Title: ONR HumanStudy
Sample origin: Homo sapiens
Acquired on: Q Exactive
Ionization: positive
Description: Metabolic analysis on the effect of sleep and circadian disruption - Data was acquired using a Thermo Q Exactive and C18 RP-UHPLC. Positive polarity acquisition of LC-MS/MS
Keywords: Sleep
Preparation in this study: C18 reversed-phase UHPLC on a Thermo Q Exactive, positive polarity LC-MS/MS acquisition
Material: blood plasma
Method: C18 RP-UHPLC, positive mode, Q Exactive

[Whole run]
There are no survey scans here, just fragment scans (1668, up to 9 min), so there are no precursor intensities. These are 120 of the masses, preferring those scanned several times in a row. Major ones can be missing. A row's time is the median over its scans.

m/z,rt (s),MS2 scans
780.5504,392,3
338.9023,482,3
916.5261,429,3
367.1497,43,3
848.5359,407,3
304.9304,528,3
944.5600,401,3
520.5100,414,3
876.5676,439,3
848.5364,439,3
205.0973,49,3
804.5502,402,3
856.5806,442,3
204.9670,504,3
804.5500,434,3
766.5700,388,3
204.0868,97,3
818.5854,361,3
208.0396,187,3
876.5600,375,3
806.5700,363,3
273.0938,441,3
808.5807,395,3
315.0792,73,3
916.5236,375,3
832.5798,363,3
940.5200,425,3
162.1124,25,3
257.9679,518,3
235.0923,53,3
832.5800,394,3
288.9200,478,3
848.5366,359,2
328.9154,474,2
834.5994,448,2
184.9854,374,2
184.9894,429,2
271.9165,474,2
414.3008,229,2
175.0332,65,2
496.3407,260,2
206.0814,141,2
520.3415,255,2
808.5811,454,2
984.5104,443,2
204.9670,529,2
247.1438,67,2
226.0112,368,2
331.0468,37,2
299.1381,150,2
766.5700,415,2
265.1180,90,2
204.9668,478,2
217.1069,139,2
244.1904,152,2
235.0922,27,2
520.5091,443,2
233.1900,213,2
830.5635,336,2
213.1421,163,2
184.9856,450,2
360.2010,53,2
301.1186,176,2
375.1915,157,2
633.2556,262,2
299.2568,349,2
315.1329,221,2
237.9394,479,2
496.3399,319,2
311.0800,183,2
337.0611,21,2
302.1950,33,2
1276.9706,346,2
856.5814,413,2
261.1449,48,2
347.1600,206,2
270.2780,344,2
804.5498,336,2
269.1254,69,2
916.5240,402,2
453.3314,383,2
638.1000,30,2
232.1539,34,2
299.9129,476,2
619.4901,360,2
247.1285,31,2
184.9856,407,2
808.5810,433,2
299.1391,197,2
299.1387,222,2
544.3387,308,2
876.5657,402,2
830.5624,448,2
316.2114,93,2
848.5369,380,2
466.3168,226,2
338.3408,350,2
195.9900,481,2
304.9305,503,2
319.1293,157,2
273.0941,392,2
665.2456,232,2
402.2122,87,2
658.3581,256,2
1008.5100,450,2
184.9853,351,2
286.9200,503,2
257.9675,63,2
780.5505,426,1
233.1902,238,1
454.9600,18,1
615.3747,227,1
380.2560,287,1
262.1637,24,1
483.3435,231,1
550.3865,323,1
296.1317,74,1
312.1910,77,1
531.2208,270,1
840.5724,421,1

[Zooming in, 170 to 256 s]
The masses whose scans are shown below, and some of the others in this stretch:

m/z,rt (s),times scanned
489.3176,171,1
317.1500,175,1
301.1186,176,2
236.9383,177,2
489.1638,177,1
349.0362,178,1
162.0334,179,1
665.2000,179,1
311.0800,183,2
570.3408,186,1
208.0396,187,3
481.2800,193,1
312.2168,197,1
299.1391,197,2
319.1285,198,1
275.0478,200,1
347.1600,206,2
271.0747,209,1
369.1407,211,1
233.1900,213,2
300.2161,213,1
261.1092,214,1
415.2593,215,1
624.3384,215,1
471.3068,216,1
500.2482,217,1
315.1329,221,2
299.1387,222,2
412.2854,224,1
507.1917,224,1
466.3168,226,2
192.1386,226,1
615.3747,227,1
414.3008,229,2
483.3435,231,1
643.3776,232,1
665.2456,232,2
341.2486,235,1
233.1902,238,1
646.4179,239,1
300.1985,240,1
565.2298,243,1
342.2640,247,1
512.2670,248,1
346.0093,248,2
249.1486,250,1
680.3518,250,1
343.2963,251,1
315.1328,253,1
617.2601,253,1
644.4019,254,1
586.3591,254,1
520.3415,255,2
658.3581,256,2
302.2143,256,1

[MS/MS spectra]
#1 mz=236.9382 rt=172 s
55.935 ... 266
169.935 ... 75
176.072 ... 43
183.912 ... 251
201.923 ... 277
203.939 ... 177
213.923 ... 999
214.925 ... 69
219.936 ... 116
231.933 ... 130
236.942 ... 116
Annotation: Reads as inorganic or metal-containing ion.

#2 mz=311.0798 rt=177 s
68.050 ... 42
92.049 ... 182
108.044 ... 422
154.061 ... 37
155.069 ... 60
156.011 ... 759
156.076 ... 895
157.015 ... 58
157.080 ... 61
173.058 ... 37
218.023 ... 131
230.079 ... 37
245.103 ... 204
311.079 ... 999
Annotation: Neutral formula C12H14N4O4S ([M+H]+); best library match Sulfadimethoxine, SMILES COc1cc(NS(=O)(=O)c2ccc(N)cc2)nc(OC)n1. Alternative with the same formula: Sulfadoxine (COc1ncnc(NS(=O)(=O)c2ccc(N)cc2)c1OC). Compound class: Benzenoids > Benzene and substituted derivatives.
Peak formulas, by exact mass: 311.079 = C12H15N4O4S+ (precursor); 245.103 = C12H13N4O2+; 218.023 = C6H8N3O4S+; 156.076 = C6H10N3O2+; 156.011 = C6H6NO2S+; 154.061 = C6H8N3O2+; 108.044 = C6H6NO+; 92.049 = C6H6N+

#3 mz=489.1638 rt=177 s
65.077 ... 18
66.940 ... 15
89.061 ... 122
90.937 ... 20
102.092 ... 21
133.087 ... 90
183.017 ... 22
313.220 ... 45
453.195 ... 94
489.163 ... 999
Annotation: Best ion formula, uncertain: C20H35KO9P+. Another ion of the same compound would help confirm this.

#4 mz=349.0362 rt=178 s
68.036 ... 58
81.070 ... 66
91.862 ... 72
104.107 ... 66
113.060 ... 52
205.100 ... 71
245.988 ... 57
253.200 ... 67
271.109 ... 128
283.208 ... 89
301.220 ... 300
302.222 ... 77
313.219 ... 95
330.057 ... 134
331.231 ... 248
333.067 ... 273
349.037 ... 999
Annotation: Appears at about the same time as scan 2, and together they fit one molecule, C12H14N4O4S, as [M+H]+ there and [M+K]+ here. The ion is then C12H14KN4O4S+.

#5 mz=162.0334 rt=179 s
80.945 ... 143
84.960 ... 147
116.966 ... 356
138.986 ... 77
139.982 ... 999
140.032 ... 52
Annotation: Reads as inorganic or metal-containing ion.

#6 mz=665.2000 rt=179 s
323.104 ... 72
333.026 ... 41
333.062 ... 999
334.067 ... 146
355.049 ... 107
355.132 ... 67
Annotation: Formula candidates: C26H37N2O18+ 0.09.

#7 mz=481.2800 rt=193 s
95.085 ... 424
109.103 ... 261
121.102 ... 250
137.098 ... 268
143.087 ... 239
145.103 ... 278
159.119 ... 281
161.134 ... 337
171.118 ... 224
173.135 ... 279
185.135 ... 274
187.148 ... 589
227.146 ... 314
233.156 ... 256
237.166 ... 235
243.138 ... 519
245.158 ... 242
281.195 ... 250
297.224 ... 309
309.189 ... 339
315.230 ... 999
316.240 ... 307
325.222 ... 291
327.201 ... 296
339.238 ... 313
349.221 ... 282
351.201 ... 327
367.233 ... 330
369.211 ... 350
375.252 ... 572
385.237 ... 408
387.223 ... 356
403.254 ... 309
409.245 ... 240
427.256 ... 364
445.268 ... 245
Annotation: Best ion formula, uncertain: C26H41O8+.

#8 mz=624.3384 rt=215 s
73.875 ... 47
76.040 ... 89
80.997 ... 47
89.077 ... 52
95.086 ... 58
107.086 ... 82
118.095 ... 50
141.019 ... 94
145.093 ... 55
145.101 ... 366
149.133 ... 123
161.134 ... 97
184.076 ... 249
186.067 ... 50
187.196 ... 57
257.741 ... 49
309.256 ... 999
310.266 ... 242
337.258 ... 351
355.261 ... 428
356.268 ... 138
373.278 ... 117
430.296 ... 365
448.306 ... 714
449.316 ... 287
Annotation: Likely formula C32H49NO11 ([M+H]+, ion C32H50NO11+). Likely class: Steroids and steroid derivatives.
Peak formulas, by exact mass: 449.316 = C26H43NO5+•; 448.306 = C26H42NO5+; 430.296 = C26H40NO4+; 355.261 = C24H35O2+; 337.258 = C17H37O6+; 310.266 = C23H34+•; 309.256 = C23H33+; 184.076 = C12H10NO+; 149.133 = C11H17+; 145.101 = C11H13+; 107.086 = C8H11+; 95.086 = C7H11+; 80.997 = C4HO2+; 76.040 = C2H6NO2+

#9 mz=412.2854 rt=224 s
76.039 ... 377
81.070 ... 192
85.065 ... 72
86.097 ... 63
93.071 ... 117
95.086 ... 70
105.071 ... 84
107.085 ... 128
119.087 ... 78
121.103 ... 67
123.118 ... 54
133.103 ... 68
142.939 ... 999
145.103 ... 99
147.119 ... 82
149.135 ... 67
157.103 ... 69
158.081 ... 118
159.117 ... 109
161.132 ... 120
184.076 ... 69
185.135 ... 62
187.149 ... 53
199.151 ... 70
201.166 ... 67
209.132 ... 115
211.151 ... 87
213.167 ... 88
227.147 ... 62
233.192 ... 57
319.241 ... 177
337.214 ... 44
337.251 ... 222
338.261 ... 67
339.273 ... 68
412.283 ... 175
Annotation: Best ion formula, uncertain: C26H38NO3+.
Peak formulas, by exact mass: 412.283 = C26H38NO3+ (precursor); 337.251 = C24H33O+; 337.214 = C23H29O2+; 319.241 = C24H31+; 209.132 = C16H17+; 187.149 = C14H19+; 184.076 = C12H10NO+; 161.132 = C12H17+; 159.117 = C12H15+; 158.081 = C7H12NO3+; 123.118 = C9H15+; 119.087 = C9H11+; 107.085 = C8H11+; 105.071 = C8H9+; 95.086 = C7H11+; 93.071 = C7H9+; 86.097 = C5H12N+; 85.065 = C5H9O+; 81.070 = C6H9+; 76.039 = C2H6NO2+

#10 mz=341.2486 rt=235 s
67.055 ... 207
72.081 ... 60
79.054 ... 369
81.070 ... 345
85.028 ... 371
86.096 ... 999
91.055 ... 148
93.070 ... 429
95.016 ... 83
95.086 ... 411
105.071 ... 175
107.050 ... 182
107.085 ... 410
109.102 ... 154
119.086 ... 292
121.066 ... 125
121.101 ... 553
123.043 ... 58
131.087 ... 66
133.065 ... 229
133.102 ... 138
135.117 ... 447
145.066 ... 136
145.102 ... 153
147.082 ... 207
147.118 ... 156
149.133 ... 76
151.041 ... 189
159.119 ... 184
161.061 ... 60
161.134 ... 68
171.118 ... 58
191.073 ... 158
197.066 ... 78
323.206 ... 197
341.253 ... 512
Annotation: Fragments with one fitting formula: 171.118 C13H15+, 149.133 C11H17+, 135.117 C10H15+, 131.087 C10H11+, 121.101 C9H13+, 121.066 C8H9O+, 119.086 C9H11+, 109.102 C8H13+, 107.085 C8H11+, 107.050 C7H7O+, 95.086 C7H11+, 93.070 C7H9+, 91.055 C7H7+, 86.096 C5H12N+, 85.028 C4H5O2+, 81.070 C6H9+, 79.054 C6H7+, 72.081 C4H10N+, 67.055 C5H7+.

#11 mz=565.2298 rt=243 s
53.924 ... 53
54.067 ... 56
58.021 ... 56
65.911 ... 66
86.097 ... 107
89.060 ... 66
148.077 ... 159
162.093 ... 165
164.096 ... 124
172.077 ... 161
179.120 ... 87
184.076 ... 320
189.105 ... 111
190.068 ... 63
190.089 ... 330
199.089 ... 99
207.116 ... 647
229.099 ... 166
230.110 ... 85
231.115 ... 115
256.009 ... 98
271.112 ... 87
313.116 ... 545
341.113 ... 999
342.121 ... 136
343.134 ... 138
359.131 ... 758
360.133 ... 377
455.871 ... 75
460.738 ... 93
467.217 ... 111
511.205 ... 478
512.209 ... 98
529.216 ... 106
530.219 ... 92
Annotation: C32H32F3N2O4+ fits the precursor's mass; [M+H]+ of C32H31F3N2O4. Structure not assigned.
Peak formulas, by exact mass: 511.205 = C30H30F3O4+; 207.116 = C16H15+; 190.089 = C11H11FN2+•; 189.105 = C8H14FN2O2+; 179.120 = C7H16FN2O2+; 162.093 = C7H13FNO2+; 148.077 = C6H11FNO2+; 86.097 = C5H12N+

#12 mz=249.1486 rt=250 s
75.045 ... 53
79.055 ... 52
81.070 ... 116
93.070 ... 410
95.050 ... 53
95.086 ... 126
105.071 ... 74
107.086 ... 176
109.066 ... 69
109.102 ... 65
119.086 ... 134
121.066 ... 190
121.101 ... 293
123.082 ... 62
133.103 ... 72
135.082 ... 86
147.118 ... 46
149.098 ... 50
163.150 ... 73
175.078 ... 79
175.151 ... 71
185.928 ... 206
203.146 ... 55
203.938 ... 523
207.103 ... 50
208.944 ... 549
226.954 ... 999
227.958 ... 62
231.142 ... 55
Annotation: The ion is C15H21O3+. This scan alone may not settle the call. Some main peaks are unassigned, so the spectrum may be mixed.

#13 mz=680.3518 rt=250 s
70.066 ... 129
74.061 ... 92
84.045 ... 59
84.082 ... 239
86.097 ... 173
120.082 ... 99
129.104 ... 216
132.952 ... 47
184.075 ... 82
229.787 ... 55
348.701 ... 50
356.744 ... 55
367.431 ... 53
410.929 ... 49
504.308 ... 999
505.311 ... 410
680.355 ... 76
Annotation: Fragments with one fitting formula: 120.082 C8H10N+, 86.097 C5H12N+, 84.082 C5H10N+, 84.045 C4H6NO+, 74.061 C3H8NO+, 70.066 C4H8N+.

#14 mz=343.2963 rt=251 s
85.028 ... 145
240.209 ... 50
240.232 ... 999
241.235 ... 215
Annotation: The ion is C19H39N2O3+. Likely class: Carboxylic acids and derivatives.
Peak formulas, by exact mass: 240.232 = C15H30NO+; 85.028 = C4H5O2+

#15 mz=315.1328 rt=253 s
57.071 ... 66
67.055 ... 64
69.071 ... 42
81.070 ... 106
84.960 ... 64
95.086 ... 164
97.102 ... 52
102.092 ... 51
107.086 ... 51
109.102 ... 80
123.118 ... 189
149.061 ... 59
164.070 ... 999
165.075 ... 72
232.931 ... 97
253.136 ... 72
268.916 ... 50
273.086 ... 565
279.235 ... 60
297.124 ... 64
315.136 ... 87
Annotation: Best ion formula, uncertain: C17H19N2O4+. This scan alone may not settle the call.
Peak formulas, by exact mass: 315.136 = C17H19N2O4+ (precursor); 297.124 = C17H17N2O3+; 273.086 = C14H13N2O4+; 164.070 = C9H10NO2+; 123.118 = C9H15+; 109.102 = C8H13+; 107.086 = C8H11+; 102.092 = C5H12NO+; 97.102 = C7H13+; 95.086 = C7H11+; 81.070 = C6H9+; 69.071 = C5H9+; 67.055 = C5H7+; 57.071 = C4H9+

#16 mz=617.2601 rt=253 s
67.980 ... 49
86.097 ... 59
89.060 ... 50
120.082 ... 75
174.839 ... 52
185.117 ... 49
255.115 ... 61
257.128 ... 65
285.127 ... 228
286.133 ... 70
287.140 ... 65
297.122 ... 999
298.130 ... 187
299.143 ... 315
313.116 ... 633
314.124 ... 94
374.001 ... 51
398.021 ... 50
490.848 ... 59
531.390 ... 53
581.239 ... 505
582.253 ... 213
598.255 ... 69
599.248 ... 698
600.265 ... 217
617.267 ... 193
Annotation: Best ion formula, uncertain: C33H37N4O8+. Another ion of the same compound would help confirm this.
Peak formulas, by exact mass: 617.267 = C33H37N4O8+ (precursor); 599.248 = C33H35N4O7+; 581.239 = C33H33N4O6+; 314.124 = C14H20NO7+; 298.130 = C14H20NO6+; 297.122 = C17H17N2O3+; 287.140 = C16H19N2O3+; 285.127 = C21H17O+; 257.128 = C15H17N2O2+; 255.115 = C20H15+; 185.117 = C10H17O3+; 120.082 = C8H10N+; 86.097 = C5H12N+

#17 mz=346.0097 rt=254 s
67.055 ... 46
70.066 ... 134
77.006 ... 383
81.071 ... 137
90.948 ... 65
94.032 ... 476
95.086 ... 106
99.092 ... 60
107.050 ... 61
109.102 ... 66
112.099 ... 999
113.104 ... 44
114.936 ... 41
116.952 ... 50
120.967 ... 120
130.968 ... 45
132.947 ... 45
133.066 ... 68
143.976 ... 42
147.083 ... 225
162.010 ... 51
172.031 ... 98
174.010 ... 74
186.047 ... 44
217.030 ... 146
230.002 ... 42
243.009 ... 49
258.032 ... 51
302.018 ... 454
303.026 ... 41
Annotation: Probably not a sample metabolite as such: iron adduct ion, FeC10H14N2O8+. This scan alone may not settle the call.

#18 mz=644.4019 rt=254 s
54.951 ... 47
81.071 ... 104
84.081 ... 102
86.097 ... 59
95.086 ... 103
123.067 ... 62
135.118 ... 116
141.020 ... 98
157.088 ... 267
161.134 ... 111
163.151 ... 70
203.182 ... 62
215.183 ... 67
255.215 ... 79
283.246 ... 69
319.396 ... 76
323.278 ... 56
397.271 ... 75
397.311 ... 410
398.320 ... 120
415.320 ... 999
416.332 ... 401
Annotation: Best ion formula, uncertain: C33H58NO11+. Another ion of the same compound would help confirm this.
Peak formulas, by exact mass: 416.332 = C30H42N+; 415.320 = C27H43O3+; 398.320 = C27H42O2+•; 157.088 = C11H11N+•; 135.118 = C10H15+; 95.086 = C7H11+; 81.071 = C6H9+

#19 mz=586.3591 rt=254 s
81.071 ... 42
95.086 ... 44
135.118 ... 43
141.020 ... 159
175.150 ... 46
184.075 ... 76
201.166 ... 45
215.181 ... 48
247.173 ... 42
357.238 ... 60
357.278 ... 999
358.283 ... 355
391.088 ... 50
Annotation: [M+NH4]+ of C30H48O10; a weak lead is chenodeoxycholoyl-24-O-(beta-glucuronate), CC(CCC(=O)OC1OC(C(=O)O)C(O)C(O)C1O)C1CCC2C3C(O)CC4CC(O)CCC4(C)C3CCC12C or something close to it. Likely class: Steroids and steroid derivatives.
Peak formulas, by exact mass: 357.278 = C24H37O2+; 184.075 = C12H10NO+; 95.086 = C7H11+; 81.071 = C6H9+
Candidates for C30H48O10 [M+NH4]+, with the chance of each: chenodeoxycholoyl-24-O-(beta-glucuronate), CC(CCC(=O)OC1OC(C(=O)O)C(O)C(O)C1O)C1CCC2C3C(O)CC4CC(O)CCC4(C)C3CCC12C, p=0.24; hyodeoxycholate 6-O-(beta-glucuronate), CC(CCC(=O)O)C1CCC2C3CC(OC4OC(C(=O)O)C(O)C(O)C4O)C4CC(O)CCC4(C)C3CCC12C, p=0.09; CC(CCC(=O)O)C1CCC2C3C(O)CC4CC(OC5OC(C(=O)O)C(O)C(O)C5O)CCC4(C)C3CCC12C, p=0.07; deoxycholic acid 3-glucuronide, CC(CCC(=O)O)C1CCC2C3CCC4CC(OC5OC(C(=O)O)C(O)C(O)C5O)CCC4(C)C3CC(O)C12C, p=0.05; deoxycholoyl-24-O-(beta-glucuronate), CC(CCC(=O)OC1OC(C(=O)O)C(O)C(O)C1O)C1CCC2C3CCC4CC(O)CCC4(C)C3CC(O)C12C, p=0.04; something else, p=0.51

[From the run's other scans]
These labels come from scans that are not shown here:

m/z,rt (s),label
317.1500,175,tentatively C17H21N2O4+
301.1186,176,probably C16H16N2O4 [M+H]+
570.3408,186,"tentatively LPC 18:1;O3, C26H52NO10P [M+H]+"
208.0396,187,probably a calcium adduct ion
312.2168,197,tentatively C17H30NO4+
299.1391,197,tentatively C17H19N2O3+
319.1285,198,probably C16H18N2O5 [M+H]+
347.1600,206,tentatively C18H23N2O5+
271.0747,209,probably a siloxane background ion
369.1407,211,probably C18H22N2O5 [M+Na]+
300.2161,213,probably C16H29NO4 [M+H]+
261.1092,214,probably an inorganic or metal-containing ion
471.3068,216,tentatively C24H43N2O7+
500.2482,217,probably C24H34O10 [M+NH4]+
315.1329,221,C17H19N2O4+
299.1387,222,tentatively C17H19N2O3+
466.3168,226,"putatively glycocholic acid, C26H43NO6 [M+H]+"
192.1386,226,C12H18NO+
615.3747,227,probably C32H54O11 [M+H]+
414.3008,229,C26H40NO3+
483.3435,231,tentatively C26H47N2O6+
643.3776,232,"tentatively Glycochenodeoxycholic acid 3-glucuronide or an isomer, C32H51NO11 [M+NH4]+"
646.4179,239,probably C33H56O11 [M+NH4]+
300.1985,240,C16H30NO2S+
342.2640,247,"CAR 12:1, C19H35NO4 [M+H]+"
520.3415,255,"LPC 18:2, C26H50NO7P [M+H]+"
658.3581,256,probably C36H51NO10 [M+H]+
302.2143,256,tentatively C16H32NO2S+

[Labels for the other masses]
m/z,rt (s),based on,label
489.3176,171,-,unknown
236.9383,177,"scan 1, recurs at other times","probably an inorganic or metal-containing ion (perhaps background, or a peak's tail)"
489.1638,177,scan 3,tentatively C20H35KO9P+
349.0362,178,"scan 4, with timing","probably [M+K]+ of the molecule that gives 311.0800 (putatively Sulfadimethoxine or an isomer), often an added standard"
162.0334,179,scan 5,probably an inorganic or metal-containing ion
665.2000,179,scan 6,unknown
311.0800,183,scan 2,"putatively Sulfadimethoxine or an isomer, C12H14N4O4S [M+H]+, often an added standard"
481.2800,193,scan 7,tentatively C26H41O8+
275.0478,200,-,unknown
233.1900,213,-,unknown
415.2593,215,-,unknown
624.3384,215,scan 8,probably C32H49NO11 [M+H]+
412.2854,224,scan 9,tentatively C26H38NO3+
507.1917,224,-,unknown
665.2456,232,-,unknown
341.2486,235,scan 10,unknown
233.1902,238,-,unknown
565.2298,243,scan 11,probably C32H31F3N2O4 [M+H]+
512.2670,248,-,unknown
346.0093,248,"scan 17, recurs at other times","probably an iron adduct ion (perhaps background, or a peak's tail)"
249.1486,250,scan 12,probably C15H21O3+ (the spectrum may be mixed)
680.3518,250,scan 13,unknown
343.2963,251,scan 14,C19H39N2O3+
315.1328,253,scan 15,tentatively C17H19N2O4+
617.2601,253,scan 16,tentatively C33H37N4O8+
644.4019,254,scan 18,tentatively C33H58NO11+
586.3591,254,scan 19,"tentatively chenodeoxycholoyl-24-O-(beta-glucuronate) or an isomer, C30H48O10 [M+NH4]+"

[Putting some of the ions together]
- At 183 s, 2 masses probably come from one molecule, putatively Sulfadimethoxine or an isomer (C12H14N4O4S), often an added standard: 311.0800 [M+H]+ and 349.0362 [M+K]+.